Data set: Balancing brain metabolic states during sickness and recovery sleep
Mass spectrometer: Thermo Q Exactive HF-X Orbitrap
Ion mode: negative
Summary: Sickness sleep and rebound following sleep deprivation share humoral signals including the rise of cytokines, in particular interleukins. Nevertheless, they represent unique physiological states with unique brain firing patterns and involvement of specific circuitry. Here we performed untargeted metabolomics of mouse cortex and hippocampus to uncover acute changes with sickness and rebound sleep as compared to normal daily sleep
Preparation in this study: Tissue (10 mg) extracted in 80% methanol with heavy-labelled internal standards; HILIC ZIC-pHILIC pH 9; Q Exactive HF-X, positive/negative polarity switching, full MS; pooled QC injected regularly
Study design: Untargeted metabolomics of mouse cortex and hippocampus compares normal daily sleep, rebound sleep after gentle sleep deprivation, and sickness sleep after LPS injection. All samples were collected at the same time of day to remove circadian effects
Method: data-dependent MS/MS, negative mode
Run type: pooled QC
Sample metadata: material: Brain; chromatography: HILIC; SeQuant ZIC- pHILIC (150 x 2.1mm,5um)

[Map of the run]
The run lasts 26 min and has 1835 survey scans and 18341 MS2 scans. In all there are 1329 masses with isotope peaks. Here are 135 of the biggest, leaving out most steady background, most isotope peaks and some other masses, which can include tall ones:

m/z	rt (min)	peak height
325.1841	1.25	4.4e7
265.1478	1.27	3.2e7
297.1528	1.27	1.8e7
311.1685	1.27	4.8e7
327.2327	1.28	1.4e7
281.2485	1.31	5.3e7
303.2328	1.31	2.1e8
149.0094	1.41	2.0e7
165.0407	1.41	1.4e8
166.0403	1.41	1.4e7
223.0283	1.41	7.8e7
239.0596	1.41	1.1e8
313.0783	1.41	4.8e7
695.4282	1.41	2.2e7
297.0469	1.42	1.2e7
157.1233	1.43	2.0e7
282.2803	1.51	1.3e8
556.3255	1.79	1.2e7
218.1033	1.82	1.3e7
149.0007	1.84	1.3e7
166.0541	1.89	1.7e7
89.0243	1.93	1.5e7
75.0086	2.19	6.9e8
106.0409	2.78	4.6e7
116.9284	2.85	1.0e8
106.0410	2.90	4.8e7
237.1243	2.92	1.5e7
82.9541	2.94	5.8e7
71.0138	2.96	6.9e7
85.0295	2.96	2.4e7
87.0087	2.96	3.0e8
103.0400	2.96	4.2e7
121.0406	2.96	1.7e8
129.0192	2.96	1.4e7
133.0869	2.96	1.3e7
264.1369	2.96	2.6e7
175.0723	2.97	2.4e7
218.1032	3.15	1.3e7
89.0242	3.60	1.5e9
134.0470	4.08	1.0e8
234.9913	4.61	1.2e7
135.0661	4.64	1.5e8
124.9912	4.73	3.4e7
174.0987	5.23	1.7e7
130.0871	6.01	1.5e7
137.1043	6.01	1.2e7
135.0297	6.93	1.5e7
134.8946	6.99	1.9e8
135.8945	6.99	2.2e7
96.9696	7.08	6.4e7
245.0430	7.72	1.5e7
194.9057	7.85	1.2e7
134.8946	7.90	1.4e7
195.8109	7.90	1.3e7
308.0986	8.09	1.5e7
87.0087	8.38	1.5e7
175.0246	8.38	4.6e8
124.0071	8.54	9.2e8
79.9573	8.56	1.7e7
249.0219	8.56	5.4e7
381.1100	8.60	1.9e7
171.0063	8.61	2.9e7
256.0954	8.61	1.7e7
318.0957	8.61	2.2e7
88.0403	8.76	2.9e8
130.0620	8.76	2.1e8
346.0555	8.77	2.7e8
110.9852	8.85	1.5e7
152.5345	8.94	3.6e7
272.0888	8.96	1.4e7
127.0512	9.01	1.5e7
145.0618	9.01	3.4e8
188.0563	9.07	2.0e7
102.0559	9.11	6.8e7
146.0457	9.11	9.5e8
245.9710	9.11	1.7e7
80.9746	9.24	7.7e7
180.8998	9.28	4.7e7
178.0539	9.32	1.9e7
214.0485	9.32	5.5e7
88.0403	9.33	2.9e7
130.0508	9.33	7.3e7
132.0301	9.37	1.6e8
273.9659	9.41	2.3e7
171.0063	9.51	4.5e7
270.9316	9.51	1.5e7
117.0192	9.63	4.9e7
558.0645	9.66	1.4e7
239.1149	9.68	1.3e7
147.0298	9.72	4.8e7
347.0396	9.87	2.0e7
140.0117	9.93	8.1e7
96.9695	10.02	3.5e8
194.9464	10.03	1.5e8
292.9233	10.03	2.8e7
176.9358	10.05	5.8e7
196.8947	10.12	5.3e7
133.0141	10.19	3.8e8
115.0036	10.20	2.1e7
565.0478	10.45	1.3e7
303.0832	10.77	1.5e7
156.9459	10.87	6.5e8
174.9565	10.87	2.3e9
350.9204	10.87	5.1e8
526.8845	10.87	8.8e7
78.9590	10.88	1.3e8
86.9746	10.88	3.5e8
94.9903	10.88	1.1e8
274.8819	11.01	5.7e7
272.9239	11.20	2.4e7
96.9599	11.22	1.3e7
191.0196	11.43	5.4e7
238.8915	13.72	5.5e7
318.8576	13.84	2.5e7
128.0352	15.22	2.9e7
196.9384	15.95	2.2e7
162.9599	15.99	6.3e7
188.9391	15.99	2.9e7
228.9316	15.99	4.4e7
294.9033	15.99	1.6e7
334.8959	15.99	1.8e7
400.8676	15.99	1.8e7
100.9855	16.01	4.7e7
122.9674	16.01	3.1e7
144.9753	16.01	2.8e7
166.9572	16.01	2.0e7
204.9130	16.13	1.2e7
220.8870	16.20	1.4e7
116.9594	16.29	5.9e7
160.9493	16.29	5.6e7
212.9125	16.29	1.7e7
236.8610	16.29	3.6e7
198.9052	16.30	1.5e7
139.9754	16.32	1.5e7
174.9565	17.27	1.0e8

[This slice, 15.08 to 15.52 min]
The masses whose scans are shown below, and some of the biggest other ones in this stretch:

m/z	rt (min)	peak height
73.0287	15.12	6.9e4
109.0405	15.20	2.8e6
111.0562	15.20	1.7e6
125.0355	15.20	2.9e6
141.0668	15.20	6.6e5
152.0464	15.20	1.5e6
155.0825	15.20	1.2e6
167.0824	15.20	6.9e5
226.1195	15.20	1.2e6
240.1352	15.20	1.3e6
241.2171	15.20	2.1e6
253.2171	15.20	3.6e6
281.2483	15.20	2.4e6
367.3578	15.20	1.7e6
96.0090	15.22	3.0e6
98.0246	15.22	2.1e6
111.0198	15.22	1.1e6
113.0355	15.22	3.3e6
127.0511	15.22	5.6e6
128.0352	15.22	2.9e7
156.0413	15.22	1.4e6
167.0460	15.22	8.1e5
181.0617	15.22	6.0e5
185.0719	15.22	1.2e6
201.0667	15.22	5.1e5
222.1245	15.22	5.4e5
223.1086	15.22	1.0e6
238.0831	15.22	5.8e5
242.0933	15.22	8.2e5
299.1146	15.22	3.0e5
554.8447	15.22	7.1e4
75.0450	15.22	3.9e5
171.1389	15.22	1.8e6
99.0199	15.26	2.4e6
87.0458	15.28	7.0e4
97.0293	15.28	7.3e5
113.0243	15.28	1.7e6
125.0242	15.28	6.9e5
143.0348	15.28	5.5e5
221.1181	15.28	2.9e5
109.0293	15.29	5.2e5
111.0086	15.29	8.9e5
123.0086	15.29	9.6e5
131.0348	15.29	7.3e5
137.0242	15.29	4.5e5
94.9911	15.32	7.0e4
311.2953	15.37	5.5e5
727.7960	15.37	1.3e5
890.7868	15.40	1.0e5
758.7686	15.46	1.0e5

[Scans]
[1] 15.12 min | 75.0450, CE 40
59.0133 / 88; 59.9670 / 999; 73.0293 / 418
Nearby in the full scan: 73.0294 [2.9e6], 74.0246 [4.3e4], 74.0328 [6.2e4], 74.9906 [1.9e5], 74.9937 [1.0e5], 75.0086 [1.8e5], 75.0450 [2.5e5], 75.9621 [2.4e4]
Likely formula C3H8O2 ([M-H]-, ion C3H7O2-). The spectrum may be mixed.

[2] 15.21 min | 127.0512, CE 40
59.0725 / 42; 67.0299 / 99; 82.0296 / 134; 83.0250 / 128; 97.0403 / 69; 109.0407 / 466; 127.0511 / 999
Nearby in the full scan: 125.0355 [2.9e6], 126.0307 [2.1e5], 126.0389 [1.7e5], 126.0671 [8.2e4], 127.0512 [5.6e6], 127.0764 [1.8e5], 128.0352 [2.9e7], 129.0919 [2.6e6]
Peaks explained: 109.0407 C5H5N2O-, 97.0403 C4H5N2O-, 83.0250 C3H3N2O-, 82.0296 C4H4NO-, 67.0299 C3H3N2-. Ion formula C5H7N2O2-; adduct and structure open. (p = 1.00)

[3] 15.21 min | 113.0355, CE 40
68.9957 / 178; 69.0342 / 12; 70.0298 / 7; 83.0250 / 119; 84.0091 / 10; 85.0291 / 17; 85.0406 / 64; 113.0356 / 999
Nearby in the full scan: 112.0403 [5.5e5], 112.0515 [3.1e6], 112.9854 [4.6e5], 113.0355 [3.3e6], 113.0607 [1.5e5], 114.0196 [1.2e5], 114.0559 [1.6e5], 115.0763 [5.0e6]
Losses from the precursor: CO to 85.0406, CH2O to 83.0250. Assigned product ions: 85.0406 C3H5N2O-, 84.0091 C3H2NO2-, 83.0250 C3H3N2O-, 70.0298 C3H4NO-. Likely formula C4H6N2O2 ([M-H]-, ion C4H5N2O2-). (p = 0.73).
Possible structures for C4H6N2O2 [M-H]- (probability):
- 20% 1,6-dihydropyrimidine-2,6-diol, OC1=NC=CC(O)N1
- 4% 4-(hydroxymethyl)-1,3-dihydroimidazol-2-one, O=c1[nH]cc(CO)[nH]1
- 76% other

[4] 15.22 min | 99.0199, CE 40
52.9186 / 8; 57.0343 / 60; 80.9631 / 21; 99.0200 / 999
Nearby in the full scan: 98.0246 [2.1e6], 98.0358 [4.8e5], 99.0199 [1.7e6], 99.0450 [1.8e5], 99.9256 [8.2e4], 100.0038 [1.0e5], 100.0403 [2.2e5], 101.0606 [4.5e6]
Tentative composition C3H3N2O2-.

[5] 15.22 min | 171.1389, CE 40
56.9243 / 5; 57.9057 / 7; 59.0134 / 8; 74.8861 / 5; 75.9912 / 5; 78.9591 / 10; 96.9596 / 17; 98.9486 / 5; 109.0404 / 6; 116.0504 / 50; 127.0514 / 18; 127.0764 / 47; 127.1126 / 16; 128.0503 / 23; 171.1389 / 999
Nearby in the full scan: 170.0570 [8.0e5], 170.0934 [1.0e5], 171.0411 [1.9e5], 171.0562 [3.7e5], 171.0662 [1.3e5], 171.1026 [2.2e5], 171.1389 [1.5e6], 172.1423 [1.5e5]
Assigned product ions: 127.1126 C8H15O-, 127.0764 C7H11O2-. Likely formula C10H20O2 ([M-H]-, ion C10H19O2-).

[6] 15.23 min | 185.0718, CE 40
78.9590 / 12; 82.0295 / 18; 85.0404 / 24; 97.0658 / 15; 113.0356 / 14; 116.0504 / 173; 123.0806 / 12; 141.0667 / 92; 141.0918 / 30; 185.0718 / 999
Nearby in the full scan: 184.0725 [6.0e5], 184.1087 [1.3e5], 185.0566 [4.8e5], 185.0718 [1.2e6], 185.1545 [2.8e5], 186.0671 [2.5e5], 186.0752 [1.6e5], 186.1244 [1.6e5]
Assigned ions: 116.0504 C8H6N-, 85.0404 C3H5N2O-. Likely formula C11H10N2O ([M-H]-, ion C11H9N2O-). (p = 0.85)

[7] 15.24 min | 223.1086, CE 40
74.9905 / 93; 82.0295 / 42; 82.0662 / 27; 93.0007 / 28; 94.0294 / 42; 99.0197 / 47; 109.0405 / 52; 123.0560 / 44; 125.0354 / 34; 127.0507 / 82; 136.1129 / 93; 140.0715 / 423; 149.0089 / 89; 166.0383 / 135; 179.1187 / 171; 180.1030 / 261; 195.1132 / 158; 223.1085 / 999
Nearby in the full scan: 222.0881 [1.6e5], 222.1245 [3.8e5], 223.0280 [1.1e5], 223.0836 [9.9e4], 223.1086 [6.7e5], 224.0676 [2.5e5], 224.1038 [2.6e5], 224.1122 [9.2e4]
Ion formula C11H15N2O3-; adduct and structure open. (p = 0.93)

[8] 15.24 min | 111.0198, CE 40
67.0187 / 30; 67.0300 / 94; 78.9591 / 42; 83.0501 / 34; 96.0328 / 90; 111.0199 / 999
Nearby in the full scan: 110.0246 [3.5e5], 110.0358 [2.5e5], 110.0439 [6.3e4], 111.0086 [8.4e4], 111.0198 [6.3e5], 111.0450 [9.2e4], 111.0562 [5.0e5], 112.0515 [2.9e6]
Losses from the precursor: CO2 to 67.0300. Likely formula C4H4N2O2 ([M-H]-, ion C4H3N2O2-). The spectrum may be mixed.

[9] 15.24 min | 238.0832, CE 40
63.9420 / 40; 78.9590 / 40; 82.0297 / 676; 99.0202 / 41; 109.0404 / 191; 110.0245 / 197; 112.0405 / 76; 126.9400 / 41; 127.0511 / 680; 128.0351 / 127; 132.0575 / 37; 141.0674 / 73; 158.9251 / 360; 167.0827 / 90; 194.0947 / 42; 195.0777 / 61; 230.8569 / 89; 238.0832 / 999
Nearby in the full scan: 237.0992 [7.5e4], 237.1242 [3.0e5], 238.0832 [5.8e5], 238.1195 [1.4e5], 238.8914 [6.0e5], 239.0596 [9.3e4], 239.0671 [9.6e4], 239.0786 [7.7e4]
Assigned product ions: 127.0511 C5H7N2O2-, 110.0245 C5H4NO2-, 109.0404 C5H5N2O-, 82.0297 C4H4NO-. Ion formula C10H12N3O4-; adduct and structure open. (p = 1.00) Class: Carboxylic acids and derivatives.

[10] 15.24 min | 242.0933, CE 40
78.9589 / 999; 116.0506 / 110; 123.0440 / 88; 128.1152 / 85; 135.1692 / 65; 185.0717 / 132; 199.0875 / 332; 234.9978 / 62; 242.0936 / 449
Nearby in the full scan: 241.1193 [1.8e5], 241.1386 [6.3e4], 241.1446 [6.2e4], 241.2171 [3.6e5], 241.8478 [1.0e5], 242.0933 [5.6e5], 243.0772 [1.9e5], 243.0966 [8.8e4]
Losses from the precursor: HNCO to 199.0875. Fragments with one fitting formula: 116.0506 C8H6N-. No formula scored well. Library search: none.

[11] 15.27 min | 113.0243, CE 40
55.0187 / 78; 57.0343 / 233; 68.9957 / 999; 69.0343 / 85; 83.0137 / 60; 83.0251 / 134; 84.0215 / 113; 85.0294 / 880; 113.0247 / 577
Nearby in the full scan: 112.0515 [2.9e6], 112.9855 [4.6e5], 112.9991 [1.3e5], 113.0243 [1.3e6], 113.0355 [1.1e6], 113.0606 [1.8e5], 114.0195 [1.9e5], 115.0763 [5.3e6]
Losses from the precursor: CO to 85.0294. Likely formula C5H6O3 ([M-H]-, ion C5H5O3-). (p = 0.85) The spectrum may be mixed.
Possible structures for C5H6O3 [M-H]- (probability):
- 17% CC1=C(O)C(=O)CO1
- 5% 2-oxopent-4-enoate, C=CCC(=O)C(=O)O
- 4% 3-hydroxy-4-methyl-2H-furan-5-one, CC1=C(O)COC1=O
- 4% 5-hydroxy-2-oxopent-3-enal, O=CC(=O)C=CCO
- 4% 1,5-dihydroxypenta-1,4-dien-3-one, O=C(C=CO)C=CO
- 66% other

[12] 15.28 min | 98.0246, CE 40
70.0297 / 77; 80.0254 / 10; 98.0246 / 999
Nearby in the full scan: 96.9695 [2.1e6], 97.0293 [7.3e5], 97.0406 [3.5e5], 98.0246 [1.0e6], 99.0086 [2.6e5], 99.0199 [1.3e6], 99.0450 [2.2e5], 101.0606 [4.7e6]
Losses from the precursor: CO to 70.0297. Ion formula C4H4NO2-; adduct and structure open. (p = 1.00)

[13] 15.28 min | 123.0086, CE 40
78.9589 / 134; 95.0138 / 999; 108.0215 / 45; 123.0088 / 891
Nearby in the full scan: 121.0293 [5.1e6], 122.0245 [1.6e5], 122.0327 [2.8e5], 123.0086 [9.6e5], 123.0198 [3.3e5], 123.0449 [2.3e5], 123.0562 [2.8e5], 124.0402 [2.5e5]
Losses from the precursor: CO to 95.0138. Likely formula C6H4O3 ([M-H]-, ion C6H3O3-). (p = 0.87) The spectrum may be mixed.
Possible structures for C6H4O3 [M-H]- (probability):
- 38% Hydroxy-1,4-benzoquinone, O=C1C=CC(=O)C(O)=C1
- 9% 6-oxopyran-2-carbaldehyde, O=Cc1cccc(=O)o1
- 9% 6-oxopyran-3-carbaldehyde, O=Cc1ccc(=O)oc1
- 44% other

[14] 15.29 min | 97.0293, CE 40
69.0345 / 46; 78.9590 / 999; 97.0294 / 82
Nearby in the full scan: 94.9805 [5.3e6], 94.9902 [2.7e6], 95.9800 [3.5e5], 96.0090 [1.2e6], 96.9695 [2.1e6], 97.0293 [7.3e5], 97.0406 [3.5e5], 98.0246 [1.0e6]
Tentative composition C5H5O2-. Another ion of the same compound would help confirm this. Much of the strong signal is not assigned to this ion. The spectrum may be mixed.

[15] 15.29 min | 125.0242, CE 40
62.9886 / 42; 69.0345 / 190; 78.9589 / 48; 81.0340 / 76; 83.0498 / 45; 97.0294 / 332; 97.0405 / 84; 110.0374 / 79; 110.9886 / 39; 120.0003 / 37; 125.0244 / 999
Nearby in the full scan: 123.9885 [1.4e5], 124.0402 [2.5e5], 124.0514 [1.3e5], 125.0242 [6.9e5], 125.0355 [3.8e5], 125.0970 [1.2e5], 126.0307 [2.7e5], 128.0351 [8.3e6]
Losses from the precursor: CO to 97.0294, CO2 to 81.0340. Tentative composition C6H5O3-. Another ion of the same compound would help confirm this. (p = 0.72)

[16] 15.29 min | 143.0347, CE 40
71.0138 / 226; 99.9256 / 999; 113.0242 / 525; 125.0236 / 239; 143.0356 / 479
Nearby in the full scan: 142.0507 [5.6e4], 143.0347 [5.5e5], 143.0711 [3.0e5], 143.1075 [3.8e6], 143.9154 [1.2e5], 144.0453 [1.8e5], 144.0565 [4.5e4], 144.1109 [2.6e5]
Losses from the precursor: CH2O to 113.0242. Fragments: 125.0236 C6H5O3-, 113.0242 C5H5O3-, 71.0138 C3H3O2-. Ion formula C6H7O4-; adduct and structure open. The spectrum may be mixed.

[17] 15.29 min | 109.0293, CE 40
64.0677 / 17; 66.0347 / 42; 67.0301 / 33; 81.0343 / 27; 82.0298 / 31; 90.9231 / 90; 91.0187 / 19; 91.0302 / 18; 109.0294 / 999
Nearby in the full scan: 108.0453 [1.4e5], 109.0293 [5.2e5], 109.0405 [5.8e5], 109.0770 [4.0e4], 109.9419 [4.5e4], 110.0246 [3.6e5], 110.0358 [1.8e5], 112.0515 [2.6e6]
Likely formula C6H6O2 ([M-H]-, ion C6H5O2-). The spectrum may be mixed.

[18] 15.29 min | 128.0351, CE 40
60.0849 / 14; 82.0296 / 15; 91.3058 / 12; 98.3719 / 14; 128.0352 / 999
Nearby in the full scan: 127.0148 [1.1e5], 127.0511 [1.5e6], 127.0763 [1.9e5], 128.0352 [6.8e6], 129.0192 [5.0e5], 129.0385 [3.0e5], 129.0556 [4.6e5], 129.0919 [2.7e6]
Losses from the precursor: CH2O2 to 82.0296. Ion formula C5H6NO3-; adduct and structure open. This scan alone may not settle the call.

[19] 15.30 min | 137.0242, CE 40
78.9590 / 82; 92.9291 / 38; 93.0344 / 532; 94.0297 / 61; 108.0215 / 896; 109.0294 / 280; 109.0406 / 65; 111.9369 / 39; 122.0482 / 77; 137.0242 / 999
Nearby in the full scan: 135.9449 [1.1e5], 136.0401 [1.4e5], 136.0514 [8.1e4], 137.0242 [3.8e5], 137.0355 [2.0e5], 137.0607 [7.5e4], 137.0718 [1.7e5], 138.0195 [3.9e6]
Losses from the precursor: CO to 109.0294, CO2 to 93.0344. Fragment formulas: 109.0294 C6H5O2-, 93.0344 C6H5O-. Tentatively 3,4-Dihydroxybenzaldehyde, O=Cc1ccc(O)c(O)c1 or a related isomer (C7H6O3, [M-H]-). (p = 0.54) The spectrum may be mixed.
Possible structures for C7H6O3 [M-H]- (probability):
- 36% 3,4-Dihydroxybenzaldehyde, O=Cc1ccc(O)c(O)c1
- 7% 4,5-dihydroxycyclohepta-2,4,6-trien-1-one, O=c1ccc(O)c(O)cc1
- 7% 2,3-Dihydroxybenzaldehyde, O=Cc1cccc(O)c1O
- 6% 3,4-dihydroxycyclohepta-2,4,6-trien-1-one, O=c1cccc(O)c(O)c1
- 4% 3H-1,2-benzodioxol-7-ol, Oc1cccc2c1OOC2
- 40% other

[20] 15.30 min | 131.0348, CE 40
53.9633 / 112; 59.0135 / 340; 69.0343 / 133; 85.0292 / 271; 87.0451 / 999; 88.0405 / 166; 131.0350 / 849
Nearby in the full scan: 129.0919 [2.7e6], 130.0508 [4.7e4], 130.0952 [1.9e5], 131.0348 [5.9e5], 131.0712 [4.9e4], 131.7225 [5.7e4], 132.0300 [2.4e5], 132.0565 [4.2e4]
Ion formula C5H7O4-; adduct and structure open. (p = 1.00)

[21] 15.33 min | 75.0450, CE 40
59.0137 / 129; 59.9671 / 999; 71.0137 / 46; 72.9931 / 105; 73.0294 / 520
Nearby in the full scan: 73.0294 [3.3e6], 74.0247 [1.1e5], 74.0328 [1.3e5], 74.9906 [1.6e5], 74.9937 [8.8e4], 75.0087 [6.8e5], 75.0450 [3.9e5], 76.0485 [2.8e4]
Likely formula C3H8O2 ([M-H]-, ion C3H7O2-). The spectrum may be mixed.

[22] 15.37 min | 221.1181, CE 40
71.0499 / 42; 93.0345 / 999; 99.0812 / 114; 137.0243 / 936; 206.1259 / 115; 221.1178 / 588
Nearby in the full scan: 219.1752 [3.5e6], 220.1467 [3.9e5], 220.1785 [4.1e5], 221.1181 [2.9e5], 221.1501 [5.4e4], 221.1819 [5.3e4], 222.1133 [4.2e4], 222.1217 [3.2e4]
Tentatively Hexyl salicylate, CCCCCCOC(=O)c1ccccc1O or a related isomer (C13H18O3, [M-H]-). (p = 0.51).
Possible structures for C13H18O3 [M-H]- (probability):
- 39% Hexyl salicylate, CCCCCCOC(=O)c1ccccc1O
- 61% other

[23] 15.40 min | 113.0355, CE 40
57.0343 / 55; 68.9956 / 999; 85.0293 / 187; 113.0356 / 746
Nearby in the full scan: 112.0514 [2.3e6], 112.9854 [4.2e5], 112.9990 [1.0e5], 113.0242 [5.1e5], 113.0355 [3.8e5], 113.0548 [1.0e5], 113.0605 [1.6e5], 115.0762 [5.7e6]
Likely formula C4H6N2O2 ([M-H]-, ion C4H5N2O2-). The spectrum may be mixed.

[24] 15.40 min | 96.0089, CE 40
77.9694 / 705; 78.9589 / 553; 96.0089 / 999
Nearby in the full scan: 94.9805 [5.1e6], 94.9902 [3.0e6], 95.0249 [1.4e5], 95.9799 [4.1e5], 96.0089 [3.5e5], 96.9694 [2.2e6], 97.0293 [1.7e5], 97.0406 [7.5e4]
Tentative composition C4H2NO2-. The spectrum may be mixed.

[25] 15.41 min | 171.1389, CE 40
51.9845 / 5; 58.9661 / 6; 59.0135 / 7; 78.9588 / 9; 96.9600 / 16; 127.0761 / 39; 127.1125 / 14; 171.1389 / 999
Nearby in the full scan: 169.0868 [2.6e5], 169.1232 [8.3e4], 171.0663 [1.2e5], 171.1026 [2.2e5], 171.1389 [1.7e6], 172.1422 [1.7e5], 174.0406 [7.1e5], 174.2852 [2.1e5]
Fragment formulas: 127.1125 C8H15O-, 127.0761 C7H11O2-, 59.0135 C2H3O2-. Likely formula C10H20O2 ([M-H]-, ion C10H19O2-). (p = 0.98)

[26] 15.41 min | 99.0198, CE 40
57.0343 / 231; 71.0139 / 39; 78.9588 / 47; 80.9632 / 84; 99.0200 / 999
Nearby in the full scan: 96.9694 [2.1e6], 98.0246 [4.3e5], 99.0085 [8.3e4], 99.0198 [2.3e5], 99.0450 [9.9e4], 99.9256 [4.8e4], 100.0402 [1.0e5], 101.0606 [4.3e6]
Ion formula C3H3N2O2-; adduct and structure open. The spectrum may be mixed.

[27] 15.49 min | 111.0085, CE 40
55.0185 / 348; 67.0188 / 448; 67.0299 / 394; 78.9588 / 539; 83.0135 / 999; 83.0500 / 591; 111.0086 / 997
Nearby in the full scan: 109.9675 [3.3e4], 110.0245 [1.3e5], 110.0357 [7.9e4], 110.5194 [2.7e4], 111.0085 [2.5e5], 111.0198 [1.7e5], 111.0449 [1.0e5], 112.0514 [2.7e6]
Likely formula C5H4O3 ([M-H]-, ion C5H3O3-). (p = 0.96)

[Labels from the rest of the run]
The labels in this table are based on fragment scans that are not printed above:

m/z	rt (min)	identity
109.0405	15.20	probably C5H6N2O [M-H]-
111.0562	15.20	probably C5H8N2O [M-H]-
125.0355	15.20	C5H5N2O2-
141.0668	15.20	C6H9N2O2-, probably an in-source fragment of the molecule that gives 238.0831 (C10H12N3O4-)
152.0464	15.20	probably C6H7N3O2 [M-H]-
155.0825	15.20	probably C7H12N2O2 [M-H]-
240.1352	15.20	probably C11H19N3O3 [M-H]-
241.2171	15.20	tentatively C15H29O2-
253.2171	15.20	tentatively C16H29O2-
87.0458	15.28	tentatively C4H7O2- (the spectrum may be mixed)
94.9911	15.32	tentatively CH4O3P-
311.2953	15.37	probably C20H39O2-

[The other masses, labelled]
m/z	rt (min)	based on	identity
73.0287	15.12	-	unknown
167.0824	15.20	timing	probably an in-source fragment of the molecule that gives 238.0831 (C10H12N3O4-)
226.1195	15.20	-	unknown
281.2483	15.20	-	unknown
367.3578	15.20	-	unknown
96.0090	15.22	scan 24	tentatively C4H2NO2- (the spectrum may be mixed)
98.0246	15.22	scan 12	C4H4NO2-
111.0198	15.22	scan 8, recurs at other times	probably C4H4N2O2 [M-H]- (the spectrum may be mixed) (perhaps background, or a peak's tail)
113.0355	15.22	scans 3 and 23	probably C4H6N2O2 [M-H]-
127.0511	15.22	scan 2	C5H7N2O2-
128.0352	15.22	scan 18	probably C5H6NO3-
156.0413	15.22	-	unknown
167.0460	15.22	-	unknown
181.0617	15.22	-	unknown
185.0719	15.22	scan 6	probably C11H10N2O [M-H]-
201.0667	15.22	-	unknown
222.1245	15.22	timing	probably [M-H-H2O]- of the molecule that gives 240.1352 (C11H19N3O3)
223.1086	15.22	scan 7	C11H15N2O3-
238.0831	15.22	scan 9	C10H12N3O4-
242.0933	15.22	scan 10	unknown
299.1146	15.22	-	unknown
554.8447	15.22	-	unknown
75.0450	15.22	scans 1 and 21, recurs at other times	probably C3H8O2 [M-H]- (the spectrum may be mixed) (perhaps background, or a peak's tail)
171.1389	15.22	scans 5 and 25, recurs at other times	probably C10H20O2 [M-H]- (perhaps background, or a peak's tail)
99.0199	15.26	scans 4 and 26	tentatively C3H3N2O2-
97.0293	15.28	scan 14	tentatively C5H5O2- (the spectrum may be mixed)
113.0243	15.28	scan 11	probably C5H6O3 [M-H]- (the spectrum may be mixed)
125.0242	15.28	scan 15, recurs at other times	tentatively C6H5O3- (perhaps background, or a peak's tail)
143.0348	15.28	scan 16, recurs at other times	probably C6H7O4- (the spectrum may be mixed) (perhaps background, or a peak's tail)
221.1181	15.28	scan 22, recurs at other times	tentatively Hexyl salicylate or an isomer, C13H18O3 [M-H]- (perhaps background, or a peak's tail)
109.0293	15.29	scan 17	probably C6H6O2 [M-H]- (the spectrum may be mixed)
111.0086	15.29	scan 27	probably C5H4O3 [M-H]-
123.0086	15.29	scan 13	probably C6H4O3 [M-H]- (the spectrum may be mixed)
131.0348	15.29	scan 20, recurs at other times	C5H7O4- (perhaps background, or a peak's tail)
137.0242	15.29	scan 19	tentatively 3,4-Dihydroxybenzaldehyde or an isomer, C7H6O3 [M-H]- (the spectrum may be mixed)
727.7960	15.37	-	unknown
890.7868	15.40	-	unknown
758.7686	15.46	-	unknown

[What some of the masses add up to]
- At 15.20 min, 2 masses probably come from one molecule, C11H19N3O3: 240.1352 [M-H]- and 222.1245 [M-H-H2O]-.